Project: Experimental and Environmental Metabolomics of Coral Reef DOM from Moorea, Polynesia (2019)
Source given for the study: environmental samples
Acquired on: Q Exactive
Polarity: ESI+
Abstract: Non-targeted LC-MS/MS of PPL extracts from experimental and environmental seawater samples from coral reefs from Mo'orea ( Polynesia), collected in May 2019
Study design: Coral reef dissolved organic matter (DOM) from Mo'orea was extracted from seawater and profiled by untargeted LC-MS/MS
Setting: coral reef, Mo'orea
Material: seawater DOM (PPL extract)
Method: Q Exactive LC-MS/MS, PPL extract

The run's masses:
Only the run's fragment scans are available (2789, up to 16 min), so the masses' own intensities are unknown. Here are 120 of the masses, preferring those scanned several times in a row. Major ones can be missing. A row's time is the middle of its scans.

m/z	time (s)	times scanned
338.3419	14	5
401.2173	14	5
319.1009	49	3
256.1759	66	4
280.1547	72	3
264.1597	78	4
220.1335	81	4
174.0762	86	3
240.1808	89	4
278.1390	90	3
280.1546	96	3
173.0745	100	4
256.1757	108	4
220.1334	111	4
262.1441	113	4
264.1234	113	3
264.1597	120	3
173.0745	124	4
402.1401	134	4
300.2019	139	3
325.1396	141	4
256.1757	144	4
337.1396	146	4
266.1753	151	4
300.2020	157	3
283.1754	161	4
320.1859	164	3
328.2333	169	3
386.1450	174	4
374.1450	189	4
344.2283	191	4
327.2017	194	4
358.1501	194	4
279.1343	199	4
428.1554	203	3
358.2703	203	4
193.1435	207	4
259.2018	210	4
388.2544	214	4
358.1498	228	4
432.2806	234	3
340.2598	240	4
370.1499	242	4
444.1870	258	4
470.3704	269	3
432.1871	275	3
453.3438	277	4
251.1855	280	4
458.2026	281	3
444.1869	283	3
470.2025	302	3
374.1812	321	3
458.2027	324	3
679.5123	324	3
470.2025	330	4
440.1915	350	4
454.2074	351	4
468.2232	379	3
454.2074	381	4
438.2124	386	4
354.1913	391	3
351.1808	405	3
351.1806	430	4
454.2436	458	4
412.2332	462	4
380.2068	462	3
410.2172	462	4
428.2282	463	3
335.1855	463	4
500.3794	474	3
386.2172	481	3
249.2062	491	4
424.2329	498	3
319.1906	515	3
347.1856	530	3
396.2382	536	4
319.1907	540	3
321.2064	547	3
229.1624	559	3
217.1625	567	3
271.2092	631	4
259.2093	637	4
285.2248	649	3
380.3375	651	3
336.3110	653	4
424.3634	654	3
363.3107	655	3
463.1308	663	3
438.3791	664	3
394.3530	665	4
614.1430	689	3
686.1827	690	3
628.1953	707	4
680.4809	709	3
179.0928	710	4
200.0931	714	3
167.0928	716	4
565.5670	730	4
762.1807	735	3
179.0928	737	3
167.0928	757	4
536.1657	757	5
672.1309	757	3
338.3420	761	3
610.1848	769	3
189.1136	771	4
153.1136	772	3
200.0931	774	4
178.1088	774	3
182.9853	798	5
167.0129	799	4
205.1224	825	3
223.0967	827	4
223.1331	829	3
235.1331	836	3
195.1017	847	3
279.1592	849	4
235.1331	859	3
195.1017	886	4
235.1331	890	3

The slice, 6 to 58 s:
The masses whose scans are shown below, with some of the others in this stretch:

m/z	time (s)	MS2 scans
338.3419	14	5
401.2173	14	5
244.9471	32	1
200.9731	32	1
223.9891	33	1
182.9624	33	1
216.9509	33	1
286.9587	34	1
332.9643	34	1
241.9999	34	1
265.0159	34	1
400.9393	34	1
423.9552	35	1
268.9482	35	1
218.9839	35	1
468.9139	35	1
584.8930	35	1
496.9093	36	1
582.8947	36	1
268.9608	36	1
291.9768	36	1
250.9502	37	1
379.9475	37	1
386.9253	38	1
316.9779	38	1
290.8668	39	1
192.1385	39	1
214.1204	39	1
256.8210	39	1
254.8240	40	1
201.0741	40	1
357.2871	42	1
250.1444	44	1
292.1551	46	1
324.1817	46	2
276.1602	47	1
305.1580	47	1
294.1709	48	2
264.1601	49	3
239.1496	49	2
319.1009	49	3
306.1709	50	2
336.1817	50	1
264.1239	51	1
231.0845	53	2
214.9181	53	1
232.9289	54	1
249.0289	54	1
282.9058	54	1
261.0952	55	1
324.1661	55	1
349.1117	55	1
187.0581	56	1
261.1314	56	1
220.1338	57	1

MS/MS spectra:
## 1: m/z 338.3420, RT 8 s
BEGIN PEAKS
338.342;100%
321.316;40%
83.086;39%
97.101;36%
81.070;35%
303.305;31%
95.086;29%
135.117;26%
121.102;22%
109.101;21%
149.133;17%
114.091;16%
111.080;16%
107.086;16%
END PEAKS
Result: Likely formula C22H43NO ([M+H]+, ion C22H44NO+). Class: Fatty Acyls.
Peak formulas, by exact mass: 338.342 C22H44NO+ precursor | 321.316 C22H41O+ (NH3 lost) | 303.305 C22H39+ (H2O + NH3 lost) | 149.133 C11H17+ | 135.117 C10H15+ | 121.102 C9H13+ | 114.091 C6H12NO+ | 111.080 C7H11O+ | 109.101 C8H13+ | 107.086 C8H11+ | 97.101 C7H13+ | 95.086 C7H11+ | 83.086 C6H11+ | 81.070 C6H9+

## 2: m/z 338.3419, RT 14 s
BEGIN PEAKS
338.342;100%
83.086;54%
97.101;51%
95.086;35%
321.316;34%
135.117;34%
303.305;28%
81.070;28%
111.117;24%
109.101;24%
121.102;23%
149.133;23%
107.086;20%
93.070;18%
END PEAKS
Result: Likely formula C22H43NO ([M+H]+, ion C22H44NO+). Class: Fatty Acyls.
Peak formulas, by exact mass: 338.342 C22H44NO+ precursor | 321.316 C22H41O+ (NH3 lost) | 303.305 C22H39+ (H2O + NH3 lost) | 149.133 C11H17+ | 135.117 C10H15+ | 121.102 C9H13+ | 111.117 C8H15+ | 109.101 C8H13+ | 107.086 C8H11+ | 97.101 C7H13+ | 95.086 C7H11+ | 93.070 C7H9+ | 83.086 C6H11+ | 81.070 C6H9+

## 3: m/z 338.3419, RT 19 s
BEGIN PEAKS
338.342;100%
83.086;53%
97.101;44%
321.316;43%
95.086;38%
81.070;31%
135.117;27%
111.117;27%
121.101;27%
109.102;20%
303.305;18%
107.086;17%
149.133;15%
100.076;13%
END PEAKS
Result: Likely formula C22H43NO ([M+H]+, ion C22H44NO+). Class: Fatty Acyls.
Peak formulas, by exact mass: 338.342 C22H44NO+ precursor | 321.316 C22H41O+ (NH3 lost) | 303.305 C22H39+ (H2O + NH3 lost) | 149.133 C11H17+ | 135.117 C10H15+ | 121.101 C9H13+ | 111.117 C8H15+ | 109.102 C8H13+ | 107.086 C8H11+ | 100.076 C5H10NO+ | 97.101 C7H13+ | 95.086 C7H11+ | 83.086 C6H11+ | 81.070 C6H9+

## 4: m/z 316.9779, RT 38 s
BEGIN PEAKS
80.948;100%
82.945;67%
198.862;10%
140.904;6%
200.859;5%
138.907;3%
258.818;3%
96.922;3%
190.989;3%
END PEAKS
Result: Reads as inorganic or metal-containing ion.

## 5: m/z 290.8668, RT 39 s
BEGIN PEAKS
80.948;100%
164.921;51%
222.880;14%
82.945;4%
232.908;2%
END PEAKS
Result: Reads as inorganic or metal-containing ion.

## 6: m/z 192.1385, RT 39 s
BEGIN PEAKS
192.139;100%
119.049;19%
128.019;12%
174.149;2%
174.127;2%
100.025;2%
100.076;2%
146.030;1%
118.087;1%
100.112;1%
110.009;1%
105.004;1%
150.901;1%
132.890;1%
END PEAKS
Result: Ion formula C12H18NO+; adduct and structure open. Class: Benzene and substituted derivatives. A better scan would help confirm this.
Peak formulas, by exact mass: 192.139 C12H18NO+ precursor | 119.049 C8H7O+ (C4H11N lost) | 100.112 C6H14N+ (C6H4O lost) | 100.076 C5H10NO+ (C7H8 lost)

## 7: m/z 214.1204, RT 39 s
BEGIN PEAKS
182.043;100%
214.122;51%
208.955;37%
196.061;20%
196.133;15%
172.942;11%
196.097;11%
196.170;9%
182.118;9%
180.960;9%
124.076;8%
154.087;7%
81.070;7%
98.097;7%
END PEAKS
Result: Ion formula C12H17NNaO+; adduct and structure open. Another ion of the same compound would help confirm this.

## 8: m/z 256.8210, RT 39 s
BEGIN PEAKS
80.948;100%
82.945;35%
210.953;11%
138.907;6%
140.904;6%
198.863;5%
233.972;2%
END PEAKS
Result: Reads as inorganic or metal-containing ion.

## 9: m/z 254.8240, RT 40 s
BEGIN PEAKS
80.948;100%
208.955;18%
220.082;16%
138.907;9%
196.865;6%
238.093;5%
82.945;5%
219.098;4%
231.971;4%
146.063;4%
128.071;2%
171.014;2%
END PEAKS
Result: Probably not a sample metabolite as such: salt cluster ion, Cl4Na5+.

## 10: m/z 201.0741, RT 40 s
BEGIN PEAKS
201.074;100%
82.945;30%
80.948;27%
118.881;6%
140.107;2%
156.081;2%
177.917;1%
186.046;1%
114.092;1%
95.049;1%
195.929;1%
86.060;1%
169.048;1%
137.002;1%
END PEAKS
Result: Unassigned.

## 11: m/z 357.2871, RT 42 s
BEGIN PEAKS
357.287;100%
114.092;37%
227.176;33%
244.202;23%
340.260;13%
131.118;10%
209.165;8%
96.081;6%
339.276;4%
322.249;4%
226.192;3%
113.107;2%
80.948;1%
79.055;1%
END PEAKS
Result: Likely formula C18H36N4O3 ([M+H]+, ion C18H37N4O3+).
Peak formulas, by exact mass: 357.287 C18H37N4O3+ precursor | 340.260 C18H34N3O3+ (NH3 lost) | 339.276 C18H35N4O2+ (H2O lost) | 322.249 C18H32N3O2+ (H2O + NH3 lost) | 244.202 C12H26N3O2+ | 227.176 C12H23N2O2+ | 226.192 C12H24N3O+ | 209.165 C12H21N2O+ | 131.118 C6H15N2O+ | 114.092 C6H12NO+ | 113.107 C6H13N2+ | 96.081 C6H10N+
Possible structures for C18H36N4O3 [M+H]+ (probability): NCCCCCC(=O)NCCCCCC(=O)NCCCCCC(N)=O (in silico): 0.21 | something else: 0.79

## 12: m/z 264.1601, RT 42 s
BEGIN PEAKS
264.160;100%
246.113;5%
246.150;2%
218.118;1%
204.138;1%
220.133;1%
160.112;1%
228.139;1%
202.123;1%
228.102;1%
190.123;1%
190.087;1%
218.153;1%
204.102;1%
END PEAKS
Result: Ion formula C15H22NO3+; adduct and structure open.
Peak formulas, by exact mass: 264.160 C15H22NO3+ precursor | 228.139 C15H18NO+ (2 H2O lost) | 220.133 C13H18NO2+ (C2H4O lost) | 218.153 C14H20NO+ (CH2O2 lost) | 218.118 C13H16NO2+ (C2H6O lost) | 204.138 C13H18NO+ (C2H4O2 lost) | 204.102 C12H14NO2+ (C3H8O lost) | 202.123 C13H16NO+ (C2H6O2 lost) | 190.123 C12H16NO+ (C3H6O2 lost) | 190.087 C11H12NO2+ (C4H10O lost) | 160.112 C11H14N+

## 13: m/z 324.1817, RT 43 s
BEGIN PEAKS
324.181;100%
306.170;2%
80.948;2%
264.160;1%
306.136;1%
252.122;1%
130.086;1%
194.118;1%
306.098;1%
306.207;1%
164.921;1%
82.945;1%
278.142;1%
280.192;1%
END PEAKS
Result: Ion formula probably C17H26NO5+. A better scan would help confirm this.

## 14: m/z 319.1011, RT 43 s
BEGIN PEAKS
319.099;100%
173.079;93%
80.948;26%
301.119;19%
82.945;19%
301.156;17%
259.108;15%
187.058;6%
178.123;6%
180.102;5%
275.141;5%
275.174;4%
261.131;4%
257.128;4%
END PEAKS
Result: Ion formula probably C11H20NaO9+. A better scan would help confirm this.

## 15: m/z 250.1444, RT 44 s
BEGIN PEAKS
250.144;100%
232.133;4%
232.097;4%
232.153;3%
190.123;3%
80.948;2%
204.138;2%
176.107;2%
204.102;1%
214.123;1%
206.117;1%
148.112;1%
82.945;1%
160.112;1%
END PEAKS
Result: Ion formula C14H20NO3+; adduct and structure open.
Peak formulas, by exact mass: 250.144 C14H20NO3+ precursor | 232.133 C14H18NO2+ (H2O lost) | 214.123 C14H16NO+ (2 H2O lost) | 206.117 C12H16NO2+ (C2H4O lost) | 204.138 C13H18NO+ (CH2O2 lost) | 204.102 C12H14NO2+ (C2H6O lost) | 190.123 C12H16NO+ (C2H4O2 lost) | 176.107 C11H14NO+ (C3H6O2 lost) | 160.112 C11H14N+ (C3H6O3 lost) | 148.112 C10H14N+

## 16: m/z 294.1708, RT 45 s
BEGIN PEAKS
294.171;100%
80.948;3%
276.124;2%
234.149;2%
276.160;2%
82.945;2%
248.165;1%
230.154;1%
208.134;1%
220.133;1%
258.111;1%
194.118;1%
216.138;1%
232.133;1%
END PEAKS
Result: Ion formula probably C16H24NO4+. A better scan would help confirm this.
Peak formulas, by exact mass: 294.171 C16H24NO4+ precursor | 276.160 C16H22NO3+ (H2O lost) | 248.165 C15H22NO2+ (CH2O2 lost) | 234.149 C14H20NO2+ (C2H4O2 lost) | 232.133 C14H18NO2+ (C2H6O2 lost) | 230.154 C15H20NO+ (CH2O2 + H2O lost) | 220.133 C13H18NO2+ (C3H6O2 lost) | 216.138 C14H18NO+ (C2H6O3 lost) | 208.134 C12H18NO2+ (C4H6O2 lost) | 194.118 C11H16NO2+

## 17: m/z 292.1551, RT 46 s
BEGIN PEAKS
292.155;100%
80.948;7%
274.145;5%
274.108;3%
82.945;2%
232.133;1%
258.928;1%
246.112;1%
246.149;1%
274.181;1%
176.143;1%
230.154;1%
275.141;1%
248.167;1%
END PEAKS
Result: Ion formula probably C16H22NO4+. A better scan would help confirm this.

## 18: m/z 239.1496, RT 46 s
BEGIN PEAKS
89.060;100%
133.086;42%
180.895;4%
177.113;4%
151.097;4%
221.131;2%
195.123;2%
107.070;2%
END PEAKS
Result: [M+H]+ of C10H22O6, probably pentaethylene glycol, OCCOCCOCCOCCOCCO. Class: Organooxygen compounds.
Peak formulas, by exact mass: 133.086 C6H13O3+ (*CCOCCOCCO) | 89.060 C4H9O2+ (*CCOCCO)
Possible structures for C10H22O6 [M+H]+ (probability): pentaethylene glycol, OCCOCCOCCOCCOCCO: 0.84 | something else: 0.16

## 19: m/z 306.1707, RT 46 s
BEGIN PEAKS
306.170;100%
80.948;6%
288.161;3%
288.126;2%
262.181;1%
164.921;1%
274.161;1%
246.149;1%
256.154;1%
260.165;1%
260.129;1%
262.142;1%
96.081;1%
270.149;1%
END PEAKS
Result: Ion formula C17H24NO4+; adduct and structure open. A better scan would help confirm this.

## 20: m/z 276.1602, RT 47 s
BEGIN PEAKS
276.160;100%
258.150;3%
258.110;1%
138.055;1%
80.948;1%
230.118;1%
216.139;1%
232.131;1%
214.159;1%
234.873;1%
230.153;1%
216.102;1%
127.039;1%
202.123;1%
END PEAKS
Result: Ion formula C16H22NO3+; adduct and structure open.
Peak formulas, by exact mass: 276.160 C16H22NO3+ precursor | 258.150 C16H20NO2+ (H2O lost) | 230.118 C14H16NO2+ (C2H6O lost) | 216.139 C14H18NO+ (C2H4O2 lost) | 216.102 C13H14NO2+ (C3H8O lost) | 214.159 C15H20N+ (CH2O3 lost) | 202.123 C13H16NO+ (C3H6O2 lost) | 138.055 C7H8NO2+ | 127.039 C6H7O3+
Possible structures for C16H21NO3 [M+H]+ (probability): Annotine, CC12CC34C5CCCN3CC=CC4(O)C1CC5OC2=O: 0.11 | O=C1CC2=C(CCCN3CCC4=CCC(O)CC423)CO1: 0.04 | Annotinine, CC1CC23C4CCCN2CC2OC2C13C1CC4OC1=O: 0.03 | something else: 0.82

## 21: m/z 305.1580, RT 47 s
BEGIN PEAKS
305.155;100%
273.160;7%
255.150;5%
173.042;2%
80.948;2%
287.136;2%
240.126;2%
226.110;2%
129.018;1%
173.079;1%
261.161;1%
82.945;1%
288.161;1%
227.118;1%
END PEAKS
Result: By mass alone: 129.018 C5H5O4+.

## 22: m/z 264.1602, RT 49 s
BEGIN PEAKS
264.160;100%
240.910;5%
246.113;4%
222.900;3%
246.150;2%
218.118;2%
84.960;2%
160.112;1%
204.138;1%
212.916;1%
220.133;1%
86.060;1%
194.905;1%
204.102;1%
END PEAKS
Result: Ion formula probably C15H22NO3+. A better scan would help confirm this.

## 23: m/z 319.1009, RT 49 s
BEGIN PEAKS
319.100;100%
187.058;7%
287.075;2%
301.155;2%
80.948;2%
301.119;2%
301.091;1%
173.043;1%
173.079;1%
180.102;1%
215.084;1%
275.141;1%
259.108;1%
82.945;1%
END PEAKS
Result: Likely formula C11H20O9 ([M+Na]+, ion C11H20NaO9+).
Peak formulas, by exact mass: 319.100 C11H20NaO9+ precursor | 287.075 C10H16NaO8+ (CH4O lost) | 187.058 C6H12NaO5+ | 173.079 C6H14NaO4+ | 173.043 C5H10NaO5+

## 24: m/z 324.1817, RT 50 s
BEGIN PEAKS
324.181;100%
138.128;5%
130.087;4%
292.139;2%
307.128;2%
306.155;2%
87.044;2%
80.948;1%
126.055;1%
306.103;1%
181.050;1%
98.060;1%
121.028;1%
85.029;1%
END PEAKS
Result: Ion formula probably C17H26NO5+. A better scan would help confirm this.
Peak formulas, by exact mass: 324.181 C17H26NO5+ precursor | 181.050 C9H9O4+ | 121.028 C7H5O2+ | 87.044 C4H7O2+ | 85.029 C4H5O2+

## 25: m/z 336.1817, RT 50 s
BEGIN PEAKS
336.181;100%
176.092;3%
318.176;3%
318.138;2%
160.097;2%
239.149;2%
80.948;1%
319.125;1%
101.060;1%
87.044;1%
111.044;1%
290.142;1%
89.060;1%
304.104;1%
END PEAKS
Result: Ion formula probably C18H26NO5+. A better scan would help confirm this.
Peak formulas, by exact mass: 336.181 C18H26NO5+ precursor | 176.092 C7H14NO4+ | 160.097 C7H14NO3+ | 111.044 C6H7O2+ | 101.060 C5H9O2+ | 87.044 C4H7O2+

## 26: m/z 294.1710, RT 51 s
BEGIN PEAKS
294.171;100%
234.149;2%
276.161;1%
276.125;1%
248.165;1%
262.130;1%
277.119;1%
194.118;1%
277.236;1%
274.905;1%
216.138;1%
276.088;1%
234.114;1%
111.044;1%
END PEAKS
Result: Ion formula C16H24NO4+; adduct and structure open.

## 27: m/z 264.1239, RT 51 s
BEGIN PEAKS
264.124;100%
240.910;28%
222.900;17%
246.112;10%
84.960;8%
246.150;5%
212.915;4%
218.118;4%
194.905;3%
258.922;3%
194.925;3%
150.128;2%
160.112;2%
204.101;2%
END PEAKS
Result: Ion formula C14H18NO4+; adduct and structure open. A better scan would help confirm this.

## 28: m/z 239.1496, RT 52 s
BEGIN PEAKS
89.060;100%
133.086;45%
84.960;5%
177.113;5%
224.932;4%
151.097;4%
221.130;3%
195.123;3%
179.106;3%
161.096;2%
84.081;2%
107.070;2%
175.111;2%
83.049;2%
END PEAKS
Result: [M+H]+ of C10H22O6, probably pentaethylene glycol, OCCOCCOCCOCCOCCO. Class: Organooxygen compounds.
Peak formulas, by exact mass: 177.113 C8H17O4+ (*CCOCCOCCOCCO) | 151.097 C6H15O4+ (*OCCOCCOCCO) | 133.086 C6H13O3+ (*CCOCCOCCO) | 89.060 C4H9O2+ (*CCOCCO)
Possible structures for C10H22O6 [M+H]+ (probability): pentaethylene glycol, OCCOCCOCCOCCOCCO: 0.87 | something else: 0.13

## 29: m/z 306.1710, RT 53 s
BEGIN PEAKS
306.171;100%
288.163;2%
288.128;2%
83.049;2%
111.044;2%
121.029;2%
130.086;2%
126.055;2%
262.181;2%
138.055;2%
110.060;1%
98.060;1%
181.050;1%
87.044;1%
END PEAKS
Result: Ion formula probably C17H24NO4+. A better scan would help confirm this.
Peak formulas, by exact mass: 306.171 C17H24NO4+ precursor | 262.181 C16H24NO2+ (CO2 lost) | 181.050 C9H9O4+ | 138.055 C7H8NO2+ | 130.086 C6H12NO2+ | 126.055 C6H8NO2+ | 121.029 C7H5O2+ | 111.044 C6H7O2+ | 110.060 C6H8NO+ | 98.060 C5H8NO+ | 87.044 C4H7O2+ | 83.049 C5H7O+

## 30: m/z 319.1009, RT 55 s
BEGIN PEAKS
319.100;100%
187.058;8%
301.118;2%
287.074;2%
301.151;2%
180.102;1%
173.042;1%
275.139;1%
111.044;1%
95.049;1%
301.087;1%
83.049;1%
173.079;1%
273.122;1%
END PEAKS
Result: Ion formula probably C11H20NaO9+. A better scan would help confirm this.
Peak formulas, by exact mass: 319.100 C11H20NaO9+ precursor | 287.074 C10H16NaO8+ (CH4O lost) | 187.058 C6H12NaO5+ | 173.079 C6H14NaO4+ | 173.042 C5H10NaO5+ | 111.044 C6H7O2+ | 95.049 C6H7O+ | 83.049 C5H7O+

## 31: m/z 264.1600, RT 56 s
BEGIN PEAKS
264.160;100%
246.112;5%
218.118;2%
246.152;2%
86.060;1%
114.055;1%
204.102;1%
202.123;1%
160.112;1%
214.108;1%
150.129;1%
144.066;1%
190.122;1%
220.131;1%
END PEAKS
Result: Ion formula C15H22NO3+; adduct and structure open.
Peak formulas, by exact mass: 264.160 C15H22NO3+ precursor | 218.118 C13H16NO2+ (C2H6O lost) | 204.102 C12H14NO2+ (C3H8O lost) | 202.123 C13H16NO+ (C2H6O2 lost) | 190.122 C12H16NO+ (C3H6O2 lost) | 160.112 C11H14N+ | 150.129 C10H16N+ | 144.066 C6H10NO3+ | 114.055 C5H8NO2+ | 86.060 C4H8NO+

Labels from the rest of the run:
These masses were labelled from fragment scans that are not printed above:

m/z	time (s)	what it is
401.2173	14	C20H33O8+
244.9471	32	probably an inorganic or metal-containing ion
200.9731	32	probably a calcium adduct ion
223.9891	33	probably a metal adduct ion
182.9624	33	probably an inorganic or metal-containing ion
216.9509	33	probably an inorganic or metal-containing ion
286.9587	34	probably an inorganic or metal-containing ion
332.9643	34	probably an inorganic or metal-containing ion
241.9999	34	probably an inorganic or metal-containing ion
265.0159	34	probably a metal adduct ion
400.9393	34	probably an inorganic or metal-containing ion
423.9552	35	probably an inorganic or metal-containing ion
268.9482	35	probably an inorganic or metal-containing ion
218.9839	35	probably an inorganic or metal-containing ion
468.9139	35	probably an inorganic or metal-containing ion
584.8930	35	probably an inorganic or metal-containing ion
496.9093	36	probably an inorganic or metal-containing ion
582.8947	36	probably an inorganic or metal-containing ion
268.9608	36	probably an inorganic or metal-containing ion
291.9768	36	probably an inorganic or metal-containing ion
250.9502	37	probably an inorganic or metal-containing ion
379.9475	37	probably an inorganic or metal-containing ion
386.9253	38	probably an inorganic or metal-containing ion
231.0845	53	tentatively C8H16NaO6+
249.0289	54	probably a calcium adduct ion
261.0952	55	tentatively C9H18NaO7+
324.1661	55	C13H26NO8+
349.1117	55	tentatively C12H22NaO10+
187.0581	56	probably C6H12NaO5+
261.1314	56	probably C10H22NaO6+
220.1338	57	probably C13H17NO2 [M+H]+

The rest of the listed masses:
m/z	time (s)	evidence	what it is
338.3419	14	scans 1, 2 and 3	probably C22H43NO [M+H]+
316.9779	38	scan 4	probably an inorganic or metal-containing ion
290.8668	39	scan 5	probably an inorganic or metal-containing ion
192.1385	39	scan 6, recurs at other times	probably C12H18NO+ (perhaps background, or a peak's tail)
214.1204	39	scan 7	probably C12H17NNaO+
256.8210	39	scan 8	probably an inorganic or metal-containing ion
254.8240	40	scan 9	probably a salt cluster ion
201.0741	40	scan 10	unassigned
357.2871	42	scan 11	probably C18H36N4O3 [M+H]+
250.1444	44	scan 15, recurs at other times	C14H20NO3+ (perhaps background, or a peak's tail)
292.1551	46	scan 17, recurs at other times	tentatively C16H22NO4+ (perhaps background, or a peak's tail)
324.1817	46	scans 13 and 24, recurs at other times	tentatively C17H26NO5+ (perhaps background, or a peak's tail)
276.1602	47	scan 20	C16H22NO3+
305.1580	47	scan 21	unassigned
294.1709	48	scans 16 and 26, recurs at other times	tentatively C16H24NO4+ (perhaps background, or a peak's tail)
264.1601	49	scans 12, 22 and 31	C15H22NO3+
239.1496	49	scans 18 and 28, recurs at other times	likely pentaethylene glycol, C10H22O6 [M+H]+, usually a lab contaminant (perhaps background, or a peak's tail)
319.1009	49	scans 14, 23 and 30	probably C11H20O9 [M+Na]+
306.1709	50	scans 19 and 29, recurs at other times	probably C17H24NO4+ (perhaps background, or a peak's tail)
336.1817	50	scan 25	tentatively C18H26NO5+
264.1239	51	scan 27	probably C14H18NO4+
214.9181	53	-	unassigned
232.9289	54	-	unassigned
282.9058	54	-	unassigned